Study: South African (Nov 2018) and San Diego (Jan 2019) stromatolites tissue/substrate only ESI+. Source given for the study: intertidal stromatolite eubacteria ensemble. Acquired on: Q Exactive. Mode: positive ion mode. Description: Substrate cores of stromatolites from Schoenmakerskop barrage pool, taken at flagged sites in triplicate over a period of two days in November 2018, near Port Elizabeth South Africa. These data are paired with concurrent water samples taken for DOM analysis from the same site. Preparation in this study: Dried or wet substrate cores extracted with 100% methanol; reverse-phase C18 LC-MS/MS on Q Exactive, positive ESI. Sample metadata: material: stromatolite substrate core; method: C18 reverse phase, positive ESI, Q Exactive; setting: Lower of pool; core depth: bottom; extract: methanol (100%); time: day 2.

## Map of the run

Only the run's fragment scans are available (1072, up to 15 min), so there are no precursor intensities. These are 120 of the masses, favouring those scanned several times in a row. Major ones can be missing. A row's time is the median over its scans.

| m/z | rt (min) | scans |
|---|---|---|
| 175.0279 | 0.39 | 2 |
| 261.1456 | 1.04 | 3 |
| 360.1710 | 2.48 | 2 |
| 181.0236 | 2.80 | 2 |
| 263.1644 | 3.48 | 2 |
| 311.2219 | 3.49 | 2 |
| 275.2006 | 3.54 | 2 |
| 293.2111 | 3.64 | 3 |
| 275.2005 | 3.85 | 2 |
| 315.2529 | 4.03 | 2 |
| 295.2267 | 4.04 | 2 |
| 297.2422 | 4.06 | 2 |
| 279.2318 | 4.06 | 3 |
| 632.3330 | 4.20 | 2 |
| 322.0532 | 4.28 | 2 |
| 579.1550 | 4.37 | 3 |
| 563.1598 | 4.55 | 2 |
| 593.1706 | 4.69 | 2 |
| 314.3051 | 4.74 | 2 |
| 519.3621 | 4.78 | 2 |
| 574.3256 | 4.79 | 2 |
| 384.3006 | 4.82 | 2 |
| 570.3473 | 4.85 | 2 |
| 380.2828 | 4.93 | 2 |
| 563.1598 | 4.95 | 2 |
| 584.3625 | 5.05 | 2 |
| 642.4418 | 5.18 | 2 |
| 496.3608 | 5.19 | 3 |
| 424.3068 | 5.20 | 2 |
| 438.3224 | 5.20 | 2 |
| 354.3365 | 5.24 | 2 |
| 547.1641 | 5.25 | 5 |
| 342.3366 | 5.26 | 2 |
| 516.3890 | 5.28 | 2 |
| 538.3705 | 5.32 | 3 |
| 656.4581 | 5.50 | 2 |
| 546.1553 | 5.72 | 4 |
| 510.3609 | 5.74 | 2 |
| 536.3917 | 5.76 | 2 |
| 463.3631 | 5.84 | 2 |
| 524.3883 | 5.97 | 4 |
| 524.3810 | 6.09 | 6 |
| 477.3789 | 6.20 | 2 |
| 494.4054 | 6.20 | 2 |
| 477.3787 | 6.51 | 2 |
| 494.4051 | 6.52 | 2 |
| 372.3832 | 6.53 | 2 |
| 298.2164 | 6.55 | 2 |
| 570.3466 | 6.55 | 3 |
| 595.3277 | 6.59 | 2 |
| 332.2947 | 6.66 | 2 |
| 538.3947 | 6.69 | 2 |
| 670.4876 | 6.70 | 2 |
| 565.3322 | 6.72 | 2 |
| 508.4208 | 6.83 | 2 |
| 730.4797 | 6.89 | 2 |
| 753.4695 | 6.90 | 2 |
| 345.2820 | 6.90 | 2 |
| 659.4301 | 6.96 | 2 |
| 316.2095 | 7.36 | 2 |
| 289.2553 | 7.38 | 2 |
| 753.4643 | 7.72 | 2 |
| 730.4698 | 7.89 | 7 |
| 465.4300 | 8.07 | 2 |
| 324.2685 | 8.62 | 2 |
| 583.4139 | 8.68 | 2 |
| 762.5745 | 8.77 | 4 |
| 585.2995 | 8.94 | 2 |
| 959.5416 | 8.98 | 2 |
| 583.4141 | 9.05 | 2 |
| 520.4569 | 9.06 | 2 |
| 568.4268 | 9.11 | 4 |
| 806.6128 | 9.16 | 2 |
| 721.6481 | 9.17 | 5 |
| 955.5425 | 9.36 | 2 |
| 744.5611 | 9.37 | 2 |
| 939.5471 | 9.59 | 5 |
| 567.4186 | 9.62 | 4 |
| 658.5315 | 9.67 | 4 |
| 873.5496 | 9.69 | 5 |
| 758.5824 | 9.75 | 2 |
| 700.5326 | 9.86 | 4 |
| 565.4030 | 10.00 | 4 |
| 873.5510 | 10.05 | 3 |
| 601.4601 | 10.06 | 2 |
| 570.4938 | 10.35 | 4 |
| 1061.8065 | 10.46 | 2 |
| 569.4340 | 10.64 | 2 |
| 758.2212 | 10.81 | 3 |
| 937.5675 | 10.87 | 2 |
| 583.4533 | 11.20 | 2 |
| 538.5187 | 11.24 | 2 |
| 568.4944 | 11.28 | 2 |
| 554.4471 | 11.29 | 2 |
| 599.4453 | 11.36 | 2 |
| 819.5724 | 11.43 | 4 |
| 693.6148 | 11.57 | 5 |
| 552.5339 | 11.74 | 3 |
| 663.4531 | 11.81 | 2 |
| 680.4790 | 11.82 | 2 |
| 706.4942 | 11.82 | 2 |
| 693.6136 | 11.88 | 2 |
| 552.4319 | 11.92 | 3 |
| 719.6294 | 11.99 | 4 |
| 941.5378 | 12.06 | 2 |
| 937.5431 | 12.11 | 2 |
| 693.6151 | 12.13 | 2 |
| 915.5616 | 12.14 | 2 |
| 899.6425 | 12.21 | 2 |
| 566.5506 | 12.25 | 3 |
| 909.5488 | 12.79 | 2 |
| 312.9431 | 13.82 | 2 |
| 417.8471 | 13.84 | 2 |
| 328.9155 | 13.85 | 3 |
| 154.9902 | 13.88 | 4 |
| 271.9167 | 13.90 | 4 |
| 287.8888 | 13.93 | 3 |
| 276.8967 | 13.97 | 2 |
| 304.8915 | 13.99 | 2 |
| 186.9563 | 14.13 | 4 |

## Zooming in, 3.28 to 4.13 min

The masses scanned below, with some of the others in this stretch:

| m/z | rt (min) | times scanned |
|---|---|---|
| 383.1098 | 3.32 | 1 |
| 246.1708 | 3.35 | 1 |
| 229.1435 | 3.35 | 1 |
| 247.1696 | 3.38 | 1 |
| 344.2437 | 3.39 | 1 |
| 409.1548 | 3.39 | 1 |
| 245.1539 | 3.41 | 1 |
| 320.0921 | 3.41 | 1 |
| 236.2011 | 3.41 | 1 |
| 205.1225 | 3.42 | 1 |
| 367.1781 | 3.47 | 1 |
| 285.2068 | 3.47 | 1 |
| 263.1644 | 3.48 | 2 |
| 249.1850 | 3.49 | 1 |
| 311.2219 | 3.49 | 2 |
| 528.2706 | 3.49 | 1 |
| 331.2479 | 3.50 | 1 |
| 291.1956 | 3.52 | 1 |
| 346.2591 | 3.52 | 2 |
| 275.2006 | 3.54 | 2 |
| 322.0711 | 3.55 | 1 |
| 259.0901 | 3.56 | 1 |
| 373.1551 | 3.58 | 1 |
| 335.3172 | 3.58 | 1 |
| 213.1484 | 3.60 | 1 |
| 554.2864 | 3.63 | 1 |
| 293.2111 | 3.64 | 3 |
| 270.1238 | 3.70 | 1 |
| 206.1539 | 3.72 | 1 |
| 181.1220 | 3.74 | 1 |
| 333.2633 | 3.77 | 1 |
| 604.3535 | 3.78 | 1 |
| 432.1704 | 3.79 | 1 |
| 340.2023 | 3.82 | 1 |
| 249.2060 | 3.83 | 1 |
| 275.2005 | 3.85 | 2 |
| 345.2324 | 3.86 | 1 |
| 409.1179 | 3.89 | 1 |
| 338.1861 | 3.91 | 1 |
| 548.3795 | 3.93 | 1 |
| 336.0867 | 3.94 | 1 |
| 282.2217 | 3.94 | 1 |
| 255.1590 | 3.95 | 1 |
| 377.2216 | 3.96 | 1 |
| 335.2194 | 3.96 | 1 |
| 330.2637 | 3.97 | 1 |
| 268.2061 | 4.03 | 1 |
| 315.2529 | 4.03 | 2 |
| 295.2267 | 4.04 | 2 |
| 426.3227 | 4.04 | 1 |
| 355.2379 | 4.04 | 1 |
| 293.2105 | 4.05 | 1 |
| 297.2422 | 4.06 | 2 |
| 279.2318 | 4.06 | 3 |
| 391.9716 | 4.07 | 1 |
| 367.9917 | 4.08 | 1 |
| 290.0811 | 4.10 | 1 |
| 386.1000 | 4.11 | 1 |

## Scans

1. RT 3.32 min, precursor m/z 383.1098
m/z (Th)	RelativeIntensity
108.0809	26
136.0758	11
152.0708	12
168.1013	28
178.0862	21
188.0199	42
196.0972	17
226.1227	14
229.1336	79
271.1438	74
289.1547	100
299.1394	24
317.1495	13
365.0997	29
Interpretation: Likely formula C17H22N2O4S2 ([M+H]+, ion C17H23N2O4S2+). Confidence 0.70.
Peak formulas, by exact mass:
- 365.0997: C17H21N2O3S2+ (loss of H2O)
- 317.1495: C17H21N2O4+ (loss of H2S2)
- 299.1394: C17H19N2O3+
- 289.1547: C16H21N2O3+ (loss of CH2OS2)
- 271.1438: C16H19N2O2+
- 229.1336: C14H17N2O+
- 226.1227: C15H16NO+
- 196.0972: C10H14NO3+
- 188.0199: C7H10NOS2+
- 178.0862: C10H12NO2+
- 168.1013: C9H14NO2+
- 152.0708: C8H10NO2+
- 136.0758: C8H10NO+
- 108.0809: C7H10N+

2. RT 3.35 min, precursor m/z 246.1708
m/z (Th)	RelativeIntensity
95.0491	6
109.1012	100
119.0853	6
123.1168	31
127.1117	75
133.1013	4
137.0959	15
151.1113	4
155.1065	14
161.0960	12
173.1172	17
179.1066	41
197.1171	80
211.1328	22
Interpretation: A weak lead: FA 11:2;O2 methyl ester, C12H20O4, [M+NH4]+. Confidence 0.50.
Peak formulas, by exact mass:
- 211.1328: C12H19O3+ (loss of H2O + NH3)
- 197.1171: C11H17O3+
- 179.1066: C11H15O2+
- 173.1172: C9H17O3+ (loss of C3H7NO)
- 161.0960: C11H13O+
- 155.1065: C9H15O2+ (loss of C3H9NO2)
- 151.1113: C10H15O+
- 137.0959: C9H13O+
- 127.1117: C8H15O+
- 123.1168: C9H15+
- 119.0853: C9H11+
- 109.1012: C8H13+
- 95.0491: C6H7O+

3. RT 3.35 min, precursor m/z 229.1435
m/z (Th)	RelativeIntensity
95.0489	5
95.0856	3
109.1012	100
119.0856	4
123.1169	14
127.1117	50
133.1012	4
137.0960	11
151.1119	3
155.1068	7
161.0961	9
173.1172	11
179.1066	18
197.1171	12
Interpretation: Comes out with scan 2, and the two masses fit one molecule, C12H20O4, as [M+NH4]+ there and [M+H]+ here. So this ion is probably C12H21O4+.
Peak formulas, by exact mass:
- 197.1171: C11H17O3+ (loss of CH4O)
- 179.1066: C11H15O2+
- 173.1172: C9H17O3+ (loss of C3H4O)
- 161.0961: C11H13O+
- 155.1068: C9H15O2+ (loss of C3H6O2)
- 137.0960: C9H13O+ (loss of C3H8O3)
- 133.1012: C10H13+
- 127.1117: C8H15O+
- 123.1169: C9H15+
- 109.1012: C8H13+
- 95.0489: C6H7O+

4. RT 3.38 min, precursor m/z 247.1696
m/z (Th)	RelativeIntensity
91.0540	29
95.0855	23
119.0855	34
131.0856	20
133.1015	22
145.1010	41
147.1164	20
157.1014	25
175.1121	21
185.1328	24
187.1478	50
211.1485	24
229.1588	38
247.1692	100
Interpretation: The ion is C16H23O2+. Confidence 1.00.
Peak formulas, by exact mass:
- 247.1692: C16H23O2+ (precursor)
- 229.1588: C16H21O+ (loss of H2O)
- 211.1485: C16H19+ (loss of 2 H2O)
- 187.1478: C14H19+ (loss of C2H4O2)
- 185.1328: C14H17+ (loss of C2H6O2)
- 175.1121: C12H15O+ (loss of C4H8O)
- 157.1014: C12H13+ (loss of C4H10O2)
- 147.1164: C11H15+
- 145.1010: C11H13+
- 133.1015: C10H13+
- 131.0856: C10H11+
- 119.0855: C9H11+
- 95.0855: C7H11+
- 91.0540: C7H7+

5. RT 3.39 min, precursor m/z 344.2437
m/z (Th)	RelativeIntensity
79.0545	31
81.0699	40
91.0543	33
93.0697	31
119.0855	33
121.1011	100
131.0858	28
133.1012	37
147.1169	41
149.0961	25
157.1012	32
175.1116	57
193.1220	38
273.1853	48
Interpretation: Likely formula C18H30O5 ([M+NH4]+, ion C18H34NO5+). Confidence 0.93.
Peak formulas, by exact mass:
- 273.1853: C18H25O2+
- 175.1116: C12H15O+
- 157.1012: C12H13+
- 149.0961: C10H13O+
- 147.1169: C11H15+
- 133.1012: C10H13+
- 131.0858: C10H11+
- 121.1011: C9H13+
- 119.0855: C9H11+
- 93.0697: C7H9+
- 91.0543: C7H7+
- 81.0699: C6H9+
- 79.0545: C6H7+

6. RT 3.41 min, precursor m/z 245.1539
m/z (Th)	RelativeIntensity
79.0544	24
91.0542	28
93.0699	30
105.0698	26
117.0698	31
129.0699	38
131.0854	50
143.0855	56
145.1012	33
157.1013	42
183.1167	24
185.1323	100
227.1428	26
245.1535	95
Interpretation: The ion is C16H21O2+. Confidence 1.00.
Peak formulas, by exact mass:
- 245.1535: C16H21O2+ (precursor)
- 227.1428: C16H19O+ (loss of H2O)
- 185.1323: C14H17+ (loss of C2H4O2)
- 183.1167: C14H15+ (loss of C2H6O2)
- 157.1013: C12H13+ (loss of C4H8O2)
- 145.1012: C11H13+
- 143.0855: C11H11+
- 131.0854: C10H11+
- 129.0699: C10H9+
- 117.0698: C9H9+
- 105.0698: C8H9+
- 93.0699: C7H9+
- 91.0542: C7H7+
- 79.0544: C6H7+

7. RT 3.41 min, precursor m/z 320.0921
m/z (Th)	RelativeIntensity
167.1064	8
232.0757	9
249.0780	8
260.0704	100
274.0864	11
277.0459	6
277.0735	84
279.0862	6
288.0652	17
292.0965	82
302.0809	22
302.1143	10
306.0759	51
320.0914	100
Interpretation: The ion is C19H14NO4+. Confidence 1.00.
Peak formulas, by exact mass:
- 320.0914: C19H14NO4+ (precursor)
- 306.0759: C18H12NO4+ (loss of CH2)
- 302.0809: C19H12NO3+ (loss of H2O)
- 292.0965: C18H14NO3+ (loss of CO)
- 288.0652: C18H10NO3+ (loss of CH4O)
- 277.0735: C17H11NO3+•
- 274.0864: C18H12NO2+ (loss of CH2O2)
- 260.0704: C17H10NO2+ (loss of C2H4O2)
- 232.0757: C16H10NO+ (loss of C3H4O3)

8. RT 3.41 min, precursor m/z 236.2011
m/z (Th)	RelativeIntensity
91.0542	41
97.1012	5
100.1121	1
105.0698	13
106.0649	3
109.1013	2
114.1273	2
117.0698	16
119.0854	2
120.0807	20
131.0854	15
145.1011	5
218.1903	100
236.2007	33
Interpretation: Likely formula C15H25NO ([M+H]+, ion C15H26NO+). Confidence 0.99. Class: Benzene and substituted derivatives.
Peak formulas, by exact mass:
- 236.2007: C15H26NO+ (precursor)
- 218.1903: C15H24N+ (loss of H2O)
- 120.0807: C8H10N+
- 117.0698: C9H9+
- 105.0698: C8H9+
- 97.1012: C7H13+
- 91.0542: C7H7+
Chance of each structure for C15H25NO [M+H]+:
- 2-amino-1-phenylnonan-3-ol, CCCCCCC(O)C(N)Cc1ccccc1 0.23
- 2-amino-7-methyl-1-phenyloctan-3-ol, CC(C)CCCC(O)C(N)Cc1ccccc1 0.04
- not listed 0.73

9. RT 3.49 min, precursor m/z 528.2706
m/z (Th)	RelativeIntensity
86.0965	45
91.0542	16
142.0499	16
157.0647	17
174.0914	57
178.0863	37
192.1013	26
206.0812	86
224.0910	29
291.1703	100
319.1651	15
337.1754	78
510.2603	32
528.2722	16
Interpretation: Likely formula C28H37N3O7 ([M+H]+, ion C28H38N3O7+). Confidence 0.86.
Peak formulas, by exact mass:
- 528.2722: C28H38N3O7+ (precursor)
- 510.2603: C28H36N3O6+ (loss of H2O)
- 337.1754: C17H25N2O5+
- 319.1651: C17H23N2O4+
- 291.1703: C16H23N2O3+
- 224.0910: C11H14NO4+
- 206.0812: C11H12NO3+
- 192.1013: C11H14NO2+
- 178.0863: C10H12NO2+
- 174.0914: C11H12NO+
- 157.0647: C11H9O+
- 142.0499: C6H8NO3+
- 91.0542: C7H7+
- 86.0965: C5H12N+

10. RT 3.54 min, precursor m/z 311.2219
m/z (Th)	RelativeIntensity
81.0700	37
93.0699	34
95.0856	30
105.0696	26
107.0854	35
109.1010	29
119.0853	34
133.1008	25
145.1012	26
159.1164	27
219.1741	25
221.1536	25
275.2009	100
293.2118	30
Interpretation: The ion is C18H31O4+. Confidence 1.00. Class: Fatty Acyls.
Peak formulas, by exact mass:
- 293.2118: C18H29O3+ (loss of H2O)
- 275.2009: C18H27O2+ (loss of 2 H2O)
- 221.1536: C14H21O2+ (loss of C4H10O2)
- 219.1741: C15H23O+ (loss of C3H8O3)
- 159.1164: C12H15+
- 145.1012: C11H13+
- 133.1008: C10H13+
- 119.0853: C9H11+
- 109.1010: C8H13+
- 107.0854: C8H11+
- 105.0696: C8H9+
- 95.0856: C7H11+
- 93.0699: C7H9+
- 81.0700: C6H9+

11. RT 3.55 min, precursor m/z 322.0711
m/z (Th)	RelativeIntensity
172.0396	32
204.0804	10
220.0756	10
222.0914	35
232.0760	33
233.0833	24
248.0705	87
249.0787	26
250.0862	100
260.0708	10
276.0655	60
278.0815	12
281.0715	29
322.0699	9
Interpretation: Likely formula C18H11NO5 ([M+H]+, ion C18H12NO5+). Confidence 0.92.
Peak formulas, by exact mass:
- 322.0699: C18H12NO5+ (precursor)
- 278.0815: C17H12NO3+ (loss of CO2)
- 276.0655: C17H10NO3+ (loss of CH2O2)
- 260.0708: C17H10NO2+ (loss of CH2O3)
- 250.0862: C16H12NO2+ (loss of C2O3)
- 249.0787: C16H11NO2+•
- 248.0705: C16H10NO2+ (loss of C2H2O3)
- 233.0833: C16H11NO+•
- 232.0760: C16H10NO+ (loss of C2H2O4)
- 222.0914: C15H12NO+ (loss of C3O4)
- 220.0756: C15H10NO+
- 204.0804: C15H10N+
- 172.0396: C10H6NO2+

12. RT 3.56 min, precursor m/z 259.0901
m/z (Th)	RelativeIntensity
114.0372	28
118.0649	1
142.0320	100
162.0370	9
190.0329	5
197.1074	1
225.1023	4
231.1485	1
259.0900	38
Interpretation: Likely formula C14H14N2OS ([M+H]+, ion C14H15N2OS+). Confidence 0.71.
Peak formulas, by exact mass:
- 259.0900: C14H15N2OS+ (precursor)
- 190.0329: C10H8NOS+ (loss of C4H7N)
- 162.0370: C9H8NS+ (loss of C5H7NO)
- 142.0320: C6H8NOS+
- 114.0372: C5H8NS+
Chance of each structure for C14H16N2O2S [M+H-H2O]+:
- CC1(C)SC(c2c[nH]c3ccccc23)NC1C(=O)O 0.12
- not listed 0.88

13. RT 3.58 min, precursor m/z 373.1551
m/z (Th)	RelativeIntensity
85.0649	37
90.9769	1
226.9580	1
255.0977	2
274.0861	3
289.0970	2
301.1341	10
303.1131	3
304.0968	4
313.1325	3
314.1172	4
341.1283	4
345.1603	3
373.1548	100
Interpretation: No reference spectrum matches. Candidate ion formulas, none certain: C23H21N2O3+, score 0.67. Top candidate: [M+H]+ of C23H20N2O3. If C23H21N2O3+: assigned ions: 345.1603 C22H21N2O2+, 341.1283 C22H17N2O2+, 314.1172 C21H16NO2+, 313.1325 C21H17N2O+, 304.0968 C19H14NO3+, 303.1131 C19H15N2O2+, 301.1341 C20H17N2O+, 289.0970 C18H13N2O2+, 274.0861 C18H12NO2+, 85.0649 C5H9O+. Neutral losses: CH4O to 341.1283.

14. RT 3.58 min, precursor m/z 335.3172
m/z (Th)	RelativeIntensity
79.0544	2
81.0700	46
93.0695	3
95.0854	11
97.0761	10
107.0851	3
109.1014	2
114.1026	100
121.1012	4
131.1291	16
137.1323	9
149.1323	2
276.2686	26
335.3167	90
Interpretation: The ion is C20H39N4+. Confidence 0.97.
Peak formulas, by exact mass:
- 335.3167: C20H39N4+ (precursor)
- 276.2686: C19H34N+ (loss of CH5N3)
- 137.1323: C10H17+
- 131.1291: C5H15N4+
- 114.1026: C5H12N3+
- 97.0761: C5H9N2+
- 95.0854: C7H11+
- 81.0700: C6H9+

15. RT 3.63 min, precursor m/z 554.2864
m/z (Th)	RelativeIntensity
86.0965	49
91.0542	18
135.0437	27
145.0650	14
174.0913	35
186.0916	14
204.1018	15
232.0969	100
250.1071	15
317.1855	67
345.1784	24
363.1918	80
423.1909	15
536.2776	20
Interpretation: Likely formula C30H39N3O7 ([M+H]+, ion C30H40N3O7+). Confidence 0.97. Class: Carboxylic acids and derivatives.
Peak formulas, by exact mass:
- 423.1909: C24H27N2O5+
- 363.1918: C19H27N2O5+
- 345.1784: C16H27NO7+•
- 317.1855: C18H25N2O3+
- 250.1071: C13H16NO4+
- 232.0969: C13H14NO3+
- 204.1018: C12H14NO2+
- 186.0916: C12H12NO+
- 174.0913: C11H12NO+
- 145.0650: C10H9O+
- 135.0437: C8H7O2+
- 91.0542: C7H7+
- 86.0965: C5H12N+

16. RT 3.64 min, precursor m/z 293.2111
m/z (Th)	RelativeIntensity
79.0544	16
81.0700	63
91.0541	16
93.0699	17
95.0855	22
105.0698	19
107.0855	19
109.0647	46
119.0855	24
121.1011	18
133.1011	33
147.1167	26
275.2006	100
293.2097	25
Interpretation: The ion is C18H29O3+. Confidence 0.99.
Peak formulas, by exact mass:
- 293.2097: C18H29O3+ (precursor)
- 275.2006: C18H27O2+ (loss of H2O)
- 147.1167: C11H15+
- 133.1011: C10H13+
- 121.1011: C9H13+
- 119.0855: C9H11+
- 109.0647: C7H9O+
- 107.0855: C8H11+
- 105.0698: C8H9+
- 95.0855: C7H11+
- 93.0699: C7H9+
- 91.0541: C7H7+
- 81.0700: C6H9+
- 79.0544: C6H7+

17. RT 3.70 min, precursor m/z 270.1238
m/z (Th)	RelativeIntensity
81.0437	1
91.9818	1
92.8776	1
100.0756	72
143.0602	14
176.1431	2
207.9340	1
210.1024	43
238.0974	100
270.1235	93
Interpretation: Likely formula C15H15N3O2 ([M+H]+, ion C15H16N3O2+). Confidence 0.76.
Peak formulas, by exact mass:
- 270.1235: C15H16N3O2+ (precursor)
- 238.0974: C14H12N3O+ (loss of CH4O)
- 210.1024: C13H12N3+ (loss of C2H4O2)
- 143.0602: C9H7N2+
- 100.0756: C5H10NO+

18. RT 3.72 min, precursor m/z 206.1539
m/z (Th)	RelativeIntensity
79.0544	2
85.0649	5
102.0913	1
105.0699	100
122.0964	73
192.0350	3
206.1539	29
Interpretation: Likely formula C13H19NO ([M+H]+, ion C13H20NO+). Confidence 1.00. Class: Fatty Acyls.
Peak formulas, by exact mass:
- 206.1539: C13H20NO+ (precursor)
- 122.0964: C8H12N+ (loss of C5H8O)
- 105.0699: C8H9+
- 85.0649: C5H9O+
Chance of each structure for C13H19NO [M+H]+:
- N-(2-phenylethyl)pentanamide, CCCCC(=O)NCCc1ccccc1 0.19
- 3-methyl-n-(2-phenylethyl)butanamide, CC(C)CC(=O)NCCc1ccccc1 0.19
- 2-Methylbutyric acid 2-phenylethylamide, CCC(C)C(=O)NCCc1ccccc1 0.03
- not listed 0.59

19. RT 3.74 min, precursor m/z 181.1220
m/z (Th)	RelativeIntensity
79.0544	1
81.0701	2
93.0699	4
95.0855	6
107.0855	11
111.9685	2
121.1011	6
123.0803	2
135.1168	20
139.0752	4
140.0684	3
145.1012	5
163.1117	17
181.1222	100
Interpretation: Neutral formula C11H16O2 ([M+H]+); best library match Dihydroactinidiolide, SMILES CC1(C)CCCC2(C)OC(=O)C=C12. Compound class: Benzofurans.
Peak formulas, by exact mass:
- 181.1222: C11H17O2+ (precursor)
- 163.1117: C11H15O+ (loss of H2O)
- 145.1012: C11H13+ (loss of 2 H2O)
- 139.0752: C8H11O2+ (loss of C3H6)
- 135.1168: C10H15+ (loss of CH2O2)
- 123.0803: C8H11O+ (loss of C3H6O)
- 121.1011: C9H13+ (loss of C2H4O2)
- 107.0855: C8H11+ (loss of C3H6O2)
- 95.0855: C7H11+ (loss of C4H6O2)
- 93.0699: C7H9+ (loss of C4H8O2)
- 81.0701: C6H9+

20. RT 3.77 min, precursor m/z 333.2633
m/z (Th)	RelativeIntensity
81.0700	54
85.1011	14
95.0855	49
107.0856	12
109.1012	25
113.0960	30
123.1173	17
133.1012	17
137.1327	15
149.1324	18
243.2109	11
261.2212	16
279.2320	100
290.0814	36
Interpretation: Likely formula C18H36O5 ([M+H]+, ion C18H37O5+). Confidence 0.95. Class: Fatty Acyls.
Peak formulas, by exact mass:
- 279.2320: C18H31O2+ (loss of 3 H2O)
- 261.2212: C18H29O+
- 243.2109: C18H27+
- 149.1324: C11H17+
- 137.1327: C10H17+
- 133.1012: C10H13+
- 123.1173: C9H15+
- 113.0960: C7H13O+
- 109.1012: C8H13+
- 107.0856: C8H11+
- 95.0855: C7H11+
- 85.1011: C6H13+
- 81.0700: C6H9+
Chance of each structure for C18H36O5 [M+H]+:
- CCCCCC(O)C(O)CC(O)CCCCCCCCC(=O)O (in silico) 0.05
- 9,10,13-trihydroxystearic acid, CCCCCC(O)CCC(O)C(O)CCCCCCCC(=O)O 0.04
- 9,12,13-trihydroxyoctadecanoic acid, CCCCCC(O)C(O)CCC(O)CCCCCCCC(=O)O (in silico) 0.03
- not listed 0.88

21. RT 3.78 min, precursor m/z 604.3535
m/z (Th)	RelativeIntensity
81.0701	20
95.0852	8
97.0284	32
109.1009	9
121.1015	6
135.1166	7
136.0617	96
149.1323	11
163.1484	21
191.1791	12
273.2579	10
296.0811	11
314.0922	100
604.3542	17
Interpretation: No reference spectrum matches. Formula: undetermined. Small ions: 163.1484 C12H19+, 149.1323 C11H17+, 136.0617 C5H6N5+, 135.1166 C10H15+, 121.1015 C9H13+, 109.1009 C8H13+, 97.0284 C5H5O2+, 95.0852 C7H11+, 81.0701 C6H9+.

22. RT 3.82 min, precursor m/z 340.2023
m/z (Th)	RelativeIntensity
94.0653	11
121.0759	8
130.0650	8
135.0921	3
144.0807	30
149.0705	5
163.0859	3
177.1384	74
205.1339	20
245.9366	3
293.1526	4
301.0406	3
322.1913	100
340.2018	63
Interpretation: Likely formula C20H25N3O2 ([M+H]+, ion C20H26N3O2+). Confidence 0.87. Class: Indoles and derivatives.
Peak formulas, by exact mass:
- 340.2018: C20H26N3O2+ (precursor)
- 322.1913: C20H24N3O+ (loss of H2O)
- 205.1339: C12H17N2O+
- 177.1384: C11H17N2+
- 149.0705: C8H9N2O+
- 144.0807: C10H10N+
- 130.0650: C9H8N+
- 121.0759: C7H9N2+
- 94.0653: C6H8N+

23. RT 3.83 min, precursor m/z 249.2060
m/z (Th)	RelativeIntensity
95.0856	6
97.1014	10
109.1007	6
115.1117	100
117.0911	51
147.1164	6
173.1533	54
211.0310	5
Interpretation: Likely formula C13H28O4 ([M+H]+, ion C13H29O4+). Confidence 0.98. Class: Organooxygen compounds.
Peak formulas, by exact mass:
- 173.1533: C10H21O2+ (loss of C3H8O2)
- 147.1164: C11H15+
- 117.0911: C6H13O2+
- 115.1117: C7H15O+
- 109.1007: C8H13+
- 97.1014: C7H13+
- 95.0856: C7H11+

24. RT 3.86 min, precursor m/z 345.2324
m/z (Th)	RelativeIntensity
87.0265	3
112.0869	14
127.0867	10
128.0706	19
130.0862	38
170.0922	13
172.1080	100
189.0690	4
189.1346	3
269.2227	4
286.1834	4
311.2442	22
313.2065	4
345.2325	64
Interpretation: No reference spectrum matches. Candidate ion formulas, none certain: C16H33N4O2S+, score 0.83. Top candidate: [M+H]+ of C16H32N4O2S. If C16H33N4O2S+: assigned ions: 313.2065 C15H29N4OS+, 311.2442 C16H31N4O2+, 286.1834 C15H28NO2S+, 269.2227 C15H29N2O2+, 172.1080 C7H14N3O2+, 170.0922 C7H12N3O2+, 130.0862 C6H12NO2+, 128.0706 C6H10NO2+, 127.0867 C6H11N2O+, 112.0869 C5H10N3+. Neutral losses: H2S to 311.2442.

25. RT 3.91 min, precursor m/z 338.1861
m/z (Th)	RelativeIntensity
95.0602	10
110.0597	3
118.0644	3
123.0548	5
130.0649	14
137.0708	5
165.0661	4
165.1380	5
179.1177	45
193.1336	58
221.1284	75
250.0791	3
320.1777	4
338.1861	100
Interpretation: Likely formula C20H23N3O2 ([M+H]+, ion C20H24N3O2+). Confidence 0.97. Class: Indoles and derivatives.
Peak formulas, by exact mass:
- 338.1861: C20H24N3O2+ (precursor)
- 221.1284: C12H17N2O2+
- 193.1336: C11H17N2O+
- 179.1177: C10H15N2O+
- 165.1380: C10H17N2+
- 165.0661: C8H9N2O2+
- 137.0708: C7H9N2O+
- 130.0649: C9H8N+
- 123.0548: C6H7N2O+
- 110.0597: C6H8NO+
- 95.0602: C5H7N2+

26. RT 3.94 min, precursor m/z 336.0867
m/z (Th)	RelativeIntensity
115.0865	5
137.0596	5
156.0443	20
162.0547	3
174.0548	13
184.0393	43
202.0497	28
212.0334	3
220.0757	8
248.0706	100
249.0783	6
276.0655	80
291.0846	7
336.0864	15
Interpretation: The ion is C19H14NO5+. Confidence 0.99.
Peak formulas, by exact mass:
- 336.0864: C19H14NO5+ (precursor)
- 276.0655: C17H10NO3+ (loss of C2H4O2)
- 248.0706: C16H10NO2+ (loss of C3H4O3)
- 220.0757: C15H10NO+
- 202.0497: C11H8NO3+
- 184.0393: C11H6NO2+
- 174.0548: C10H8NO2+
- 156.0443: C10H6NO+

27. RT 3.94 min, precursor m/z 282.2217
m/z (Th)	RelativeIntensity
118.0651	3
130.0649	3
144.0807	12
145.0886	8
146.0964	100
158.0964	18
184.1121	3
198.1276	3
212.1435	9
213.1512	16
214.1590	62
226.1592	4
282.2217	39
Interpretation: The ion is C20H28N+. Confidence 1.00.
Peak formulas, by exact mass:
- 282.2217: C20H28N+ (precursor)
- 226.1592: C16H20N+ (loss of C4H8)
- 214.1590: C15H20N+ (loss of C5H8)
- 213.1512: C15H19N+•
- 212.1435: C15H18N+ (loss of C5H10)
- 158.0964: C11H12N+
- 146.0964: C10H12N+
- 144.0807: C10H10N+

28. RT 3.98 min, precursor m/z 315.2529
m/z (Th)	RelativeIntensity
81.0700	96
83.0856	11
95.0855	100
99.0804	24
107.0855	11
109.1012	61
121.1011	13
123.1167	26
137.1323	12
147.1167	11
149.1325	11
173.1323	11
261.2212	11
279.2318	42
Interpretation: Likely formula C18H34O4 ([M+H]+, ion C18H35O4+). Confidence 0.81.
Peak formulas, by exact mass:
- 279.2318: C18H31O2+ (loss of 2 H2O)
- 261.2212: C18H29O+ (loss of 3 H2O)
- 173.1323: C13H17+
- 149.1325: C11H17+
- 147.1167: C11H15+
- 137.1323: C10H17+
- 123.1167: C9H15+
- 121.1011: C9H13+
- 109.1012: C8H13+
- 107.0855: C8H11+
- 99.0804: C6H11O+
- 95.0855: C7H11+
- 83.0856: C6H11+
- 81.0700: C6H9+
Chance of each structure for C18H34O4 [M+H]+:
- 18-hydroxy-(9,10)-epoxy-octadecanoate, O=C(O)CCCCCCCC1OC1CCCCCCCCO 0.10
- not listed 0.90

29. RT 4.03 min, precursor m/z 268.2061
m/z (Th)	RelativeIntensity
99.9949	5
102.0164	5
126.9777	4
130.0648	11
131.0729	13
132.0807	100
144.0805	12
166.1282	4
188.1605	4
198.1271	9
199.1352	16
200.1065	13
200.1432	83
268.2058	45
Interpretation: The ion is C19H26N+. Confidence 0.99. Class: Indoles and derivatives.
Peak formulas, by exact mass:
- 268.2058: C19H26N+ (precursor)
- 200.1432: C14H18N+ (loss of C5H8)
- 199.1352: C14H17N+•
- 198.1271: C14H16N+ (loss of C5H10)
- 144.0805: C10H10N+
- 132.0807: C9H10N+
- 131.0729: C9H9N+•
- 130.0648: C9H8N+
Chance of each structure for C19H25N [M+H]+:
- C=CC(C)(C)C1(CC=C(C)C)C(C)=Nc2ccccc21 (in silico) 0.08
- CC1=Nc2ccccc2C1(C1CCCC1)C1CCCC1 (in silico) 0.04
- not listed 0.88

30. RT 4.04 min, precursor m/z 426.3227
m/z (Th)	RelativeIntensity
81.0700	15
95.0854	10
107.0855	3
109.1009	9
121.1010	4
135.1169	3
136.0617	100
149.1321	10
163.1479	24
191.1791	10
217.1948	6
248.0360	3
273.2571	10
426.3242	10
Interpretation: Ion formula probably C25H40N5O+. Confidence 0.66.
Peak formulas, by exact mass:
- 426.3242: C25H40N5O+ (precursor)
- 273.2571: C20H33+
- 217.1948: C16H25+
- 191.1791: C14H23+
- 163.1479: C12H19+
- 149.1321: C11H17+
- 136.0617: C5H6N5+
- 121.1010: C9H13+
- 109.1009: C8H13+
- 95.0854: C7H11+
- 81.0700: C6H9+

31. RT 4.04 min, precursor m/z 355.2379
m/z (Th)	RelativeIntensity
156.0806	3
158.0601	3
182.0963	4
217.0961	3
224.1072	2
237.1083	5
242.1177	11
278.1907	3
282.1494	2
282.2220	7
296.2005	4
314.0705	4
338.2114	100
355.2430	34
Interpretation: Likely formula C22H30N2O2 ([M+H]+, ion C22H31N2O2+). Confidence 0.98.
Peak formulas, by exact mass:
- 338.2114: C22H28NO2+ (loss of NH3)
- 296.2005: C20H26NO+ (loss of C2H5NO)
- 282.2220: C20H28N+ (loss of C2H3NO2)
- 242.1177: C15H16NO2+

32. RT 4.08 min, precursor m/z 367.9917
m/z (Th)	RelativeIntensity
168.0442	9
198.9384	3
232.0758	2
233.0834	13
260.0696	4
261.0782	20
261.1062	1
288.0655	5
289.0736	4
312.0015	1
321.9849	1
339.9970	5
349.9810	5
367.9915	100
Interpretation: Likely formula C18H10BrNO3 ([M+H]+, ion C18H11BrNO3+). Confidence 1.00.
Peak formulas, by exact mass:
- 367.9915: C18H11BrNO3+ (precursor)
- 349.9810: C18H9BrNO2+ (loss of H2O)
- 339.9970: C17H11BrNO2+ (loss of CO)
- 321.9849: C17H9BrNO+ (loss of CH2O2)
- 312.0015: C16H11BrNO+ (loss of C2O2)
- 289.0736: C18H11NO3+•
- 288.0655: C18H10NO3+ (loss of HBr)
- 261.0782: C17H11NO2+•
- 260.0696: C17H10NO2+
- 233.0834: C16H11NO+•
- 232.0758: C16H10NO+
- 198.9384: C7H4BrO2+
- 168.0442: C11H6NO+
Chance of each structure for C18H10BrNO3 [M+H]+:
- 3-[(6-bromo-4-oxochromen-3-yl)methylidene]-1H-indol-2-one, O=C1Nc2ccccc2C1=Cc1coc2ccc(Br)cc2c1=O 0.24
- 5-bromo-2-(3-hydroxyquinolin-2-yl)indene-1,3-dione, O=C1c2ccc(Br)cc2C(=O)C1c1nc2ccccc2cc1O 0.12
- C.I. Disperse Yellow 64, O=C1c2ccccc2C(=O)C1c1nc2ccccc2c(Br)c1O 0.03
- not listed 0.61

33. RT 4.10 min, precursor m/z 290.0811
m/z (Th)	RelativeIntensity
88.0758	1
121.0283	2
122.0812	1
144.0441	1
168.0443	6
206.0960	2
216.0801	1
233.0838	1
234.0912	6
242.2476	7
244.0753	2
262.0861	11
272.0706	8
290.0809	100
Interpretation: Likely formula C18H11NO3 ([M+H]+, ion C18H12NO3+). Confidence 0.95.
Peak formulas, by exact mass:
- 290.0809: C18H12NO3+ (precursor)
- 272.0706: C18H10NO2+ (loss of H2O)
- 262.0861: C17H12NO2+ (loss of CO)
- 244.0753: C17H10NO+ (loss of CH2O2)
- 234.0912: C16H12NO+ (loss of C2O2)
- 233.0838: C16H11NO+•
- 216.0801: C16H10N+ (loss of C2H2O3)
- 206.0960: C15H12N+ (loss of C3O3)
- 168.0443: C11H6NO+
- 144.0441: C9H6NO+
- 121.0283: C7H5O2+

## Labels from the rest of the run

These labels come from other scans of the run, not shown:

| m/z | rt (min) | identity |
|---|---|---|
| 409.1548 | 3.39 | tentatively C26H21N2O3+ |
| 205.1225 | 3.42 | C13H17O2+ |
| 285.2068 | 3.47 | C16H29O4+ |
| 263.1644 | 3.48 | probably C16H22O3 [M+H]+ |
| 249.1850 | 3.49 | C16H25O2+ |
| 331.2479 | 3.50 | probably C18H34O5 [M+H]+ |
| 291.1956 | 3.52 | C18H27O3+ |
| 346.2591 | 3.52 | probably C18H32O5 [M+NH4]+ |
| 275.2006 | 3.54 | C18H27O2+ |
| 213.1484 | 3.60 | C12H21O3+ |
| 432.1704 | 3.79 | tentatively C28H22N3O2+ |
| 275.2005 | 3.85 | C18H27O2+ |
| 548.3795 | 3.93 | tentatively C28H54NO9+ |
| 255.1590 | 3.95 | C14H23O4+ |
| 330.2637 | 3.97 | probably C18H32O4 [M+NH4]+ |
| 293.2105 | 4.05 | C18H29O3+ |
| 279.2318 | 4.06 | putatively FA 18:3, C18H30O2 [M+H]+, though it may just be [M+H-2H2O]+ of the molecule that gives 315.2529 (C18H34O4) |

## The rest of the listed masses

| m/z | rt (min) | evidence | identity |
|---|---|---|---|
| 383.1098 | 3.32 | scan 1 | probably C17H22N2O4S2 [M+H]+ |
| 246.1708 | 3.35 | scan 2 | tentatively FA 11:2;O2 methyl ester, C12H20O4 [M+NH4]+ |
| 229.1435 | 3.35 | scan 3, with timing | probably [M+H]+ of the molecule that gives 246.1708 (tentatively FA 11:2;O2 methyl ester) |
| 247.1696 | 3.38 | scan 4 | C16H23O2+ |
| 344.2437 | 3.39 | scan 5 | probably C18H30O5 [M+NH4]+ |
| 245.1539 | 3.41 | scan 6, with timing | probably [M+H-H2O]+ of the molecule that gives 263.1644 (C16H22O3) |
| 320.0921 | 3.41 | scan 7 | C19H14NO4+ |
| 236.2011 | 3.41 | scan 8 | probably C15H25NO [M+H]+ |
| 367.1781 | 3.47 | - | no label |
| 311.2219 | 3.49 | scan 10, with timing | probably [M+H-H2O]+ of the molecule that gives 346.2591 (C18H32O5) |
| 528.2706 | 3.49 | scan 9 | probably C28H37N3O7 [M+H]+ |
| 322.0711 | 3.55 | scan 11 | probably C18H11NO5 [M+H]+ |
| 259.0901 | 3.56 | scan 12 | probably C14H14N2OS [M+H]+ |
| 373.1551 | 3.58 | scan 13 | no label |
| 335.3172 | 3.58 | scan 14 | C20H39N4+ |
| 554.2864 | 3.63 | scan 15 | probably C30H39N3O7 [M+H]+ |
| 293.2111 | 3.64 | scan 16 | C18H29O3+ |
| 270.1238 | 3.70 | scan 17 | probably C15H15N3O2 [M+H]+ |
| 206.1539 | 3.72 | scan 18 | probably C13H19NO [M+H]+ |
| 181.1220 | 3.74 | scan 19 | putatively Dihydroactinidiolide, C11H16O2 [M+H]+ |
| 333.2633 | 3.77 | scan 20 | probably C18H36O5 [M+H]+ |
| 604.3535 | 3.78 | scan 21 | no label |
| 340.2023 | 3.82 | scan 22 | probably C20H25N3O2 [M+H]+ |
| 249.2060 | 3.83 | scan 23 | probably C13H28O4 [M+H]+ |
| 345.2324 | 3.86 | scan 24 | no label |
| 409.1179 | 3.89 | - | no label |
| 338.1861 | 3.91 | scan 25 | probably C20H23N3O2 [M+H]+ |
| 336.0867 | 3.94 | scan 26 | C19H14NO5+ |
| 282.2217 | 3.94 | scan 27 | C20H28N+ |
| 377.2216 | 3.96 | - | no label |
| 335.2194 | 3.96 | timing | probably [M+Na]+ of the molecule that gives 330.2637 (C18H32O4) |
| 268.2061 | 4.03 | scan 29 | C19H26N+ |
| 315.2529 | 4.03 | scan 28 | probably C18H34O4 [M+H]+ |
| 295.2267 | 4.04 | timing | probably [M+H-H2O]+ of the molecule that gives 330.2637 (C18H32O4) |
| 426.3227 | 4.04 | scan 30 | tentatively C25H40N5O+ |
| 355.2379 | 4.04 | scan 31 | probably C22H30N2O2 [M+H]+ |
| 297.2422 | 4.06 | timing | probably [M+H-H2O]+ of the molecule that gives 315.2529 (C18H34O4) |
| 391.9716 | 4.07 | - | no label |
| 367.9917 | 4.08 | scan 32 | probably C18H10BrNO3 [M+H]+ |
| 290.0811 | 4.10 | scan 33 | probably C18H11NO3 [M+H]+ |
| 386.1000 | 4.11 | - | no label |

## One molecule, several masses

- At 3.35 min, 2 masses probably come from one molecule, tentatively FA 11:2;O2 methyl ester (C12H20O4): 246.1708 [M+NH4]+ and 229.1435 [M+H]+.
- At 3.48 min, 2 masses probably come from one molecule, C16H22O3: 263.1644 [M+H]+ and 245.1539 [M+H-H2O]+.
- At 3.52 min, 2 masses probably come from one molecule, C18H32O5: 346.2591 [M+NH4]+ and 311.2219 [M+H-H2O]+.
- At 3.97 min, 3 masses probably come from one molecule, C18H32O4: 330.2637 [M+NH4]+, 335.2194 [M+Na]+ and 295.2267 [M+H-H2O]+.
- At 4.03 min, 2 masses probably come from one molecule, C18H34O4: 315.2529 [M+H]+ and 297.2422 [M+H-H2O]+.